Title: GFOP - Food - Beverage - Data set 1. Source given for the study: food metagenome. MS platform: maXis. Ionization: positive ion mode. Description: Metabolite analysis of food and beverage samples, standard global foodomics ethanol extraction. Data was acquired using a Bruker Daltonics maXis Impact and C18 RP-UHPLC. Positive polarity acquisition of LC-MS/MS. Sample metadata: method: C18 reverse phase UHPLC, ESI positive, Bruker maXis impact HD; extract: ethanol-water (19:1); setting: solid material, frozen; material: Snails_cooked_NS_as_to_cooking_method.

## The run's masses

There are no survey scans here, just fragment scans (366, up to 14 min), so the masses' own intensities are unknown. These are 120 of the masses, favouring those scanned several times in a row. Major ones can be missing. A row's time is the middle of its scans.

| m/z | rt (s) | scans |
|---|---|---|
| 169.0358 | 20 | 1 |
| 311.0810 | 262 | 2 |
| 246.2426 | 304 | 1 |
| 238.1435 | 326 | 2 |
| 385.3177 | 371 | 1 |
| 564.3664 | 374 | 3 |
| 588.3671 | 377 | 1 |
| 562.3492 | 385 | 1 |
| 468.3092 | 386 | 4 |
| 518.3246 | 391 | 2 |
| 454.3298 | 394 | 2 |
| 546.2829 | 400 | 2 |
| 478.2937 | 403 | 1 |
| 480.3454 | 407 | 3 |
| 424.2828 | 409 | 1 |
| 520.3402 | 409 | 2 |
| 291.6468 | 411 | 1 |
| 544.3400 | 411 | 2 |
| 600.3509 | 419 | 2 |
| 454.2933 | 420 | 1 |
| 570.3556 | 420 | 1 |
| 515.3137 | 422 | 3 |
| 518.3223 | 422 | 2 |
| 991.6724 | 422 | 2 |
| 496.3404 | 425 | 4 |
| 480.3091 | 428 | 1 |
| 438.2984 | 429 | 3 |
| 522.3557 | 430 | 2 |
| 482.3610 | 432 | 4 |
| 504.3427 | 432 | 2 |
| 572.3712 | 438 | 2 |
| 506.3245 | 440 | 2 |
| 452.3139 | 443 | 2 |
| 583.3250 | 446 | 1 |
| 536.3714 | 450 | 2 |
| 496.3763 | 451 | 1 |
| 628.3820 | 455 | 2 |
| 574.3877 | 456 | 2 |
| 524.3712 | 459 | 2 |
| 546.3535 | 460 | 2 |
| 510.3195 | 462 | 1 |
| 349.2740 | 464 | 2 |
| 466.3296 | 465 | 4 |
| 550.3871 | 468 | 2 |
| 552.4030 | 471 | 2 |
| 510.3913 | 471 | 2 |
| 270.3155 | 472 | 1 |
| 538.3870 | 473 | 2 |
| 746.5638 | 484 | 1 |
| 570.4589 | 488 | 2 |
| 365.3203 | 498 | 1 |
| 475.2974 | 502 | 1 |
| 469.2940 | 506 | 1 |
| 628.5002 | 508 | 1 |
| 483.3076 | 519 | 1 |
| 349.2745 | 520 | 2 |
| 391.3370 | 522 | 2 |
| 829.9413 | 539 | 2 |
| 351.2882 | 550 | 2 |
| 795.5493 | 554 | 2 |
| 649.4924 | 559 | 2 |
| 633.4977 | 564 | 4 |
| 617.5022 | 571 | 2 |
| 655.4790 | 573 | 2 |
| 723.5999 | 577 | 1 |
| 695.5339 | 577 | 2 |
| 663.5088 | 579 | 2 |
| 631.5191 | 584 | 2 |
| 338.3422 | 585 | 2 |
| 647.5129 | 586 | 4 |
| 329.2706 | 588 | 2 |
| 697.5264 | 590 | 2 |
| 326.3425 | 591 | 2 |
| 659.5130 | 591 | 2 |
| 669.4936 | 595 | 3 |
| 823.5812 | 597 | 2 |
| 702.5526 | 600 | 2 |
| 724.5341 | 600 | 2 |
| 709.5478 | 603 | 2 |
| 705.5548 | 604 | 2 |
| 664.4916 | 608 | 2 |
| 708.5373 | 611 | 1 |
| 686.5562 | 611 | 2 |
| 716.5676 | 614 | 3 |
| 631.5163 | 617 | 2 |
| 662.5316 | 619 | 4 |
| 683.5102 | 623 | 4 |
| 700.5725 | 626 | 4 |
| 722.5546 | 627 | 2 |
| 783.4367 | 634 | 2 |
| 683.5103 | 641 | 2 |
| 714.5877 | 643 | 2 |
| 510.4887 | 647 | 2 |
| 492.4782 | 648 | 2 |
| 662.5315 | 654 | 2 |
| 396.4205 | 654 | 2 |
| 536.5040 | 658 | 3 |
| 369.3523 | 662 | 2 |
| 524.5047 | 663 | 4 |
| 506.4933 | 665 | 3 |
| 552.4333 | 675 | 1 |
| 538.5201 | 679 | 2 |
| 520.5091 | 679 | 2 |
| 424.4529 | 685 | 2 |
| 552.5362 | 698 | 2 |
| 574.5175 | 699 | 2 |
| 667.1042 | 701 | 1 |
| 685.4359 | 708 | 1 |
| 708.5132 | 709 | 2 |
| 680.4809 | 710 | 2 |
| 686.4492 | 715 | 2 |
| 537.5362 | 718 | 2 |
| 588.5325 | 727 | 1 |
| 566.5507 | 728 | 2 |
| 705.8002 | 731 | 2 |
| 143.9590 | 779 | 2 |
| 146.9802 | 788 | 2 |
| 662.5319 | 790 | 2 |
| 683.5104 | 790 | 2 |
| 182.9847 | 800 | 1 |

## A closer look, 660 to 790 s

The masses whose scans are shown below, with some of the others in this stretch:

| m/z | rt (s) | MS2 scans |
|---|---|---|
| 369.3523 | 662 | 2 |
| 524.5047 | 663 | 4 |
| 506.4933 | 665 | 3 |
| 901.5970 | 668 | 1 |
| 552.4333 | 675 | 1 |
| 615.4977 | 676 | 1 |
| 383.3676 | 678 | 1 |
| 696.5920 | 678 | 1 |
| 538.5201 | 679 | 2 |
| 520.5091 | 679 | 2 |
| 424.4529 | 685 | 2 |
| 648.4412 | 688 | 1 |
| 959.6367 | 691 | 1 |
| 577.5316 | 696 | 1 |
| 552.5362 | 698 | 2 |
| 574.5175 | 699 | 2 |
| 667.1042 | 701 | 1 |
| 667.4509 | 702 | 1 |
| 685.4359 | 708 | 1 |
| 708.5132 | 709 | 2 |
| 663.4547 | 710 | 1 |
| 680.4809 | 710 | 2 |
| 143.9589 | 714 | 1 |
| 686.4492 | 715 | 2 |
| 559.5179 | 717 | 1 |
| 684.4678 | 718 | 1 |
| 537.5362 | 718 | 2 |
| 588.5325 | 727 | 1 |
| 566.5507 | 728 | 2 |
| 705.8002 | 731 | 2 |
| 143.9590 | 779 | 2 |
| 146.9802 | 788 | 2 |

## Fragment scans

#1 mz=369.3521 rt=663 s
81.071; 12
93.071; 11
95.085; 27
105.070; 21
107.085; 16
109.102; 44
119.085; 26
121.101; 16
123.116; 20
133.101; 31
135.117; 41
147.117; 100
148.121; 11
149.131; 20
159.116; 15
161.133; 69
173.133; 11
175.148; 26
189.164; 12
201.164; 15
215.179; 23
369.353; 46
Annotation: Ion formula C27H45+; adduct and structure open. Likely class: Steroids and steroid derivatives.
Assigned peaks:
- 369.353 C27H45+ precursor
- 215.179 C16H23+
- 201.164 C15H21+
- 189.164 C14H21+
- 175.148 C13H19+
- 173.133 C13H17+
- 161.133 C12H17+
- 159.116 C12H15+
- 147.117 C11H15+
- 135.117 C10H15+
- 133.101 C10H13+
- 123.116 C9H15+
- 121.101 C9H13+
- 119.085 C9H11+
- 109.102 C8H13+
- 107.085 C8H11+
- 105.070 C8H9+
- 95.085 C7H11+
- 93.071 C7H9+

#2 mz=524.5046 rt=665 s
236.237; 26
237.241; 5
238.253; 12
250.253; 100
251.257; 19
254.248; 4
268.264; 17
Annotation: Ion C33H66NO3+, likely [M+H]+ of C33H65NO3; structure open. Likely class: Sphingolipids.
Assigned peaks:
- 268.264 C17H34NO+
- 254.248 C16H32NO+
- 250.253 C17H32N+
- 238.253 C16H32N+
- 236.237 C16H30N+

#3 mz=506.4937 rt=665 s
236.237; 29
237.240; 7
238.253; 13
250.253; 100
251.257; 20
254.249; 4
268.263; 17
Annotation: Appears at about the same time as scan 2, and the two masses fit one molecule, C33H65NO3, as [M+H]+ there and [M+H-H2O]+ here. So this ion is probably C33H64NO2+.
Assigned peaks:
- 268.263 C17H34NO+
- 254.249 C16H32NO+
- 250.253 C17H32N+
- 238.253 C16H32N+
- 236.237 C16H30N+

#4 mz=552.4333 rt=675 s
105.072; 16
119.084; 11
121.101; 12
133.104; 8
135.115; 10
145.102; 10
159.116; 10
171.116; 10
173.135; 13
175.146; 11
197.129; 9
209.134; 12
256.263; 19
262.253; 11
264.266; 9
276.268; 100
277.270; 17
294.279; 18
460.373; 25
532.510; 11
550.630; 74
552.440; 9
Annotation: Low-mass fragments fit 159.116 C12H15+. Formula: undetermined. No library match.

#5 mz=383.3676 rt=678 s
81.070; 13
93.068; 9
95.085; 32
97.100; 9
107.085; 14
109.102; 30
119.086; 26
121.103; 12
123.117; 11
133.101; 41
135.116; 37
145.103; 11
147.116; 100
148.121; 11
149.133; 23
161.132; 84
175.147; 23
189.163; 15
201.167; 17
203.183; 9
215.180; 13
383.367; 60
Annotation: Ion formula C28H47+; adduct and structure open. Likely class: Steroids and steroid derivatives.
Assigned peaks:
- 383.367 C28H47+ precursor
- 215.180 C16H23+
- 189.163 C14H21+
- 161.132 C12H17+
- 149.133 C11H17+
- 147.116 C11H15+
- 135.116 C10H15+
- 133.101 C10H13+
- 123.117 C9H15+
- 119.086 C9H11+
- 107.085 C8H11+
- 95.085 C7H11+
- 81.070 C6H9+

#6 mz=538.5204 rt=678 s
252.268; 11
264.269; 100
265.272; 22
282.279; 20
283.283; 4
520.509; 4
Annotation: Lipid: Cer 18:1;O2/16:0 (C34H67NO3, [M+H]+).
Assigned peaks:
- 520.509 C34H66NO2+ (H2O lost)
- 282.279 C18H36NO+
- 264.269 C18H34N+
- 252.268 C17H34N+

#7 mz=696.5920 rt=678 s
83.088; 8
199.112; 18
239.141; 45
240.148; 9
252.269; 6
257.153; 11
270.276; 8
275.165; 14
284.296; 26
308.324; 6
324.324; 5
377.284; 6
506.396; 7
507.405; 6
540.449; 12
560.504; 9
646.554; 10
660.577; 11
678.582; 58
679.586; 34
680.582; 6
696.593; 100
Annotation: Precursor loses H2O to 678.582. Ranked ion formulas (unconfirmed): C38H83NO7P+ 0.14. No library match.

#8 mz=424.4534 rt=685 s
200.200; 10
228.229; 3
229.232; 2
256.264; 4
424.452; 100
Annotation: Ion C28H58NO+, likely [M+H]+ of C28H57NO; structure open. A better scan would help confirm this.
Chance of each structure for C28H57NO [M+H]+:
- N-hexadecyldodecanamide, CCCCCCCCCCCCCCCCNC(=O)CCCCCCCCCCC (32%)
- N-dodecylhexadecanamide, CCCCCCCCCCCCCCCC(=O)NCCCCCCCCCCCC (21%)
- N-tetradecyltetradecanamide, CCCCCCCCCCCCCCNC(=O)CCCCCCCCCCCCC (15%)
- something else (32%)
Assigned peaks:
- 424.452 C28H58NO+ precursor
- 256.264 C16H34NO+
- 200.200 C12H26NO+

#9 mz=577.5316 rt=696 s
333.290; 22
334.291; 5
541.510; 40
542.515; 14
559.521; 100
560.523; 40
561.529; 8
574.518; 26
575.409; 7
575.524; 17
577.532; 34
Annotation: Ion formula probably C36H69N2O3+.
Chance of each structure for C36H68N2O3 [M+H]+:
- 2,3-bis(2-hydroxypentadecylamino)phenol, CCCCCCCCCCCCCC(O)CNc1cccc(O)c1NCC(O)CCCCCCCCCCCCC (20%)
- something else (80%)
Assigned peaks:
- 577.532 C36H69N2O3+ precursor
- 559.521 C36H67N2O2+ (H2O lost)
- 541.510 C36H65N2O+ (2 H2O lost)
- 333.290 C21H37N2O+

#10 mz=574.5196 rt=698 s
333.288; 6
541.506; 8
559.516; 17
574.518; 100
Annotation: Ion formula C35H69NNaO3+; adduct and structure open. Another ion of the same compound would help confirm this.

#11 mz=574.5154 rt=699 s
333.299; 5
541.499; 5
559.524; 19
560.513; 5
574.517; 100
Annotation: Ion formula C35H69NNaO3+; adduct and structure open. Another ion of the same compound would help confirm this.

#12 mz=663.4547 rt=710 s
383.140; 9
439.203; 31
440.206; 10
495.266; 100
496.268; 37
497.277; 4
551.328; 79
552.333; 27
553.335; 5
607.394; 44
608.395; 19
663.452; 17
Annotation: [M+H]+, C42H63O4P, CC(C)(C)c1ccc(OP(=O)(Oc2ccc(C(C)(C)C)cc2C(C)(C)C)Oc2ccc(C(C)(C)C)cc2C(C)(C)C)c(C(C)(C)C)c1, Tris(2,4-di-tert-butylphenyl)phosphate [level 2] Isomers are not excluded. (Organic acids and derivatives / Organic phosphoric acids and derivatives).
Assigned peaks:
- 663.452 C42H64O4P+ precursor
- 551.328 C34H48O4P+
- 495.266 C30H40O4P+
- 439.203 C26H32O4P+
- 383.140 C22H24O4P+

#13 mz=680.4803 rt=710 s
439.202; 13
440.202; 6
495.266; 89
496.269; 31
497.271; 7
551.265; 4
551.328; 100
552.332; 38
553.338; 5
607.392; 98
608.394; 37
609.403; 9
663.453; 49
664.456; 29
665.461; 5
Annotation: Elutes with scan 12, and together they fit one molecule, C42H63O4P, as [M+H]+ there and [M+NH4]+ here. Likely Tris(2,4-di-tert-butylphenyl)phosphate, CC(C)(C)c1ccc(OP(=O)(Oc2ccc(C(C)(C)C)cc2C(C)(C)C)Oc2ccc(C(C)(C)C)cc2C(C)(C)C)c(C(C)(C)C)c1 (C42H63O4P, [M+NH4]+). Likely class: Organic phosphoric acids and derivatives.
Chance of each structure for C42H63O4P [M+NH4]+:
- Tris(2,4-di-tert-butylphenyl)phosphate, CC(C)(C)c1ccc(OP(=O)(Oc2ccc(C(C)(C)C)cc2C(C)(C)C)Oc2ccc(C(C)(C)C)cc2C(C)(C)C)c(C(C)(C)C)c1 (80%)
- something else (20%)
Assigned peaks:
- 663.453 C42H64O4P+ (NH3 lost)
- 607.392 C38H56O4P+ (C4H11N lost)
- 551.328 C34H48O4P+
- 495.266 C30H40O4P+
- 439.202 C26H32O4P+

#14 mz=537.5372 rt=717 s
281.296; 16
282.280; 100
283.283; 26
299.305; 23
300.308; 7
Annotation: [M+H]+ of C34H68N2O2; a weak lead is N-[2-(hexadecanoylamino)ethyl]hexadecanamide, CCCCCCCCCCCCCCCC(=O)NCCNC(=O)CCCCCCCCCCCCCCC or something close to it. Likely class: Fatty Acyls.
Assigned peaks:
- 299.305 C18H39N2O+
- 282.280 C18H36NO+
- 281.296 C18H37N2+

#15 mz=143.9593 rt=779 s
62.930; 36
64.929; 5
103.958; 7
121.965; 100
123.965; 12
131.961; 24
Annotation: Likely inorganic or metal-containing ion.

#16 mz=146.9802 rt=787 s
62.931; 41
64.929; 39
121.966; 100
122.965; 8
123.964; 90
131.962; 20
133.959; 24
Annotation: Likely inorganic or metal-containing ion.

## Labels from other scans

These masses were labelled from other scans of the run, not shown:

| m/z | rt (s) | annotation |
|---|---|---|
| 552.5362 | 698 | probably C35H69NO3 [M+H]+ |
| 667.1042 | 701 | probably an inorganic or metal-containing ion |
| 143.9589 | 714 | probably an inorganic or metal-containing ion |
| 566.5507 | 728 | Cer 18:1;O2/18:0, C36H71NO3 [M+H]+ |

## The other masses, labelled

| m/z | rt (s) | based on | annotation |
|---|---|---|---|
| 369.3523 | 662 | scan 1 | C27H45+ |
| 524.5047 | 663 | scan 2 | probably C33H65NO3 [M+H]+ |
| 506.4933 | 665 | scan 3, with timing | probably [M+H-H2O]+ of the molecule that gives 524.5047 (C33H65NO3) |
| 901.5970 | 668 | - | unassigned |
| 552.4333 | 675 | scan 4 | unassigned |
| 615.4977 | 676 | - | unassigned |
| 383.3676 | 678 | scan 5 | C28H47+ |
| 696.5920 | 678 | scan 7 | unassigned |
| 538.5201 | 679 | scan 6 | Cer 18:1;O2/16:0, C34H67NO3 [M+H]+ |
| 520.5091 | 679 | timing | probably [M+H-H2O]+ of the molecule that gives 538.5201 (Cer 18:1;O2/16:0) |
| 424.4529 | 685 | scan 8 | probably C28H57NO [M+H]+ |
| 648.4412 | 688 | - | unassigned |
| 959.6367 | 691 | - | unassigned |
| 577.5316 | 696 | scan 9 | tentatively C36H69N2O3+ |
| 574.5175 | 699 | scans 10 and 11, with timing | probably [M+Na]+ of the molecule that gives 552.5362 (C35H69NO3) |
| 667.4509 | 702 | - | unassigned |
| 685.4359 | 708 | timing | probably [M+Na]+ of the molecule that gives 663.4547 (putatively Tris(2,4-di-tert-butylphenyl)phosphate), usually a lab contaminant |
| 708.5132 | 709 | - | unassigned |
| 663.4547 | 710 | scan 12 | putatively Tris(2,4-di-tert-butylphenyl)phosphate, C42H63O4P [M+H]+, usually a lab contaminant |
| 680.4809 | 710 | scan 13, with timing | probably [M+NH4]+ of the molecule that gives 663.4547 (putatively Tris(2,4-di-tert-butylphenyl)phosphate), usually a lab contaminant |
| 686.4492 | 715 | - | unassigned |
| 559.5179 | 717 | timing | probably [M+Na]+ of the molecule that gives 537.5362 (tentatively N-[2-(hexadecanoylamino)ethyl]hexadecanamide or an isomer), usually a lab contaminant |
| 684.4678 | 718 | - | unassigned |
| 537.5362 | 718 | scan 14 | tentatively N-[2-(hexadecanoylamino)ethyl]hexadecanamide or an isomer, C34H68N2O2 [M+H]+, usually a lab contaminant |
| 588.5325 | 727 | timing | probably [M+Na]+ of the molecule that gives 566.5507 (Cer 18:1;O2/18:0) |
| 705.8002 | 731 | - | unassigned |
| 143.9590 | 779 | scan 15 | probably an inorganic or metal-containing ion |
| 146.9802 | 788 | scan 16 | probably an inorganic or metal-containing ion |

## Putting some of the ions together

- At 663 s, 2 masses probably come from one molecule, C33H65NO3: 524.5047 [M+H]+ and 506.4933 [M+H-H2O]+.
- At 679 s, 2 masses probably come from one molecule, Cer 18:1;O2/16:0 (C34H67NO3): 538.5201 [M+H]+ and 520.5091 [M+H-H2O]+.
- At 698 s, 2 masses probably come from one molecule, C35H69NO3: 552.5362 [M+H]+ and 574.5175 [M+Na]+.
- At 710 s, 3 masses probably come from one molecule, putatively Tris(2,4-di-tert-butylphenyl)phosphate (C42H63O4P), usually a lab contaminant: 663.4547 [M+H]+, 685.4359 [M+Na]+ and 680.4809 [M+NH4]+.
- At 718 s, 2 masses probably come from one molecule, tentatively N-[2-(hexadecanoylamino)ethyl]hexadecanamide or an isomer (C34H68N2O2), usually a lab contaminant: 537.5362 [M+H]+ and 559.5179 [M+Na]+.
- At 728 s, 2 masses probably come from one molecule, Cer 18:1;O2/18:0 (C36H71NO3): 566.5507 [M+H]+ and 588.5325 [M+Na]+.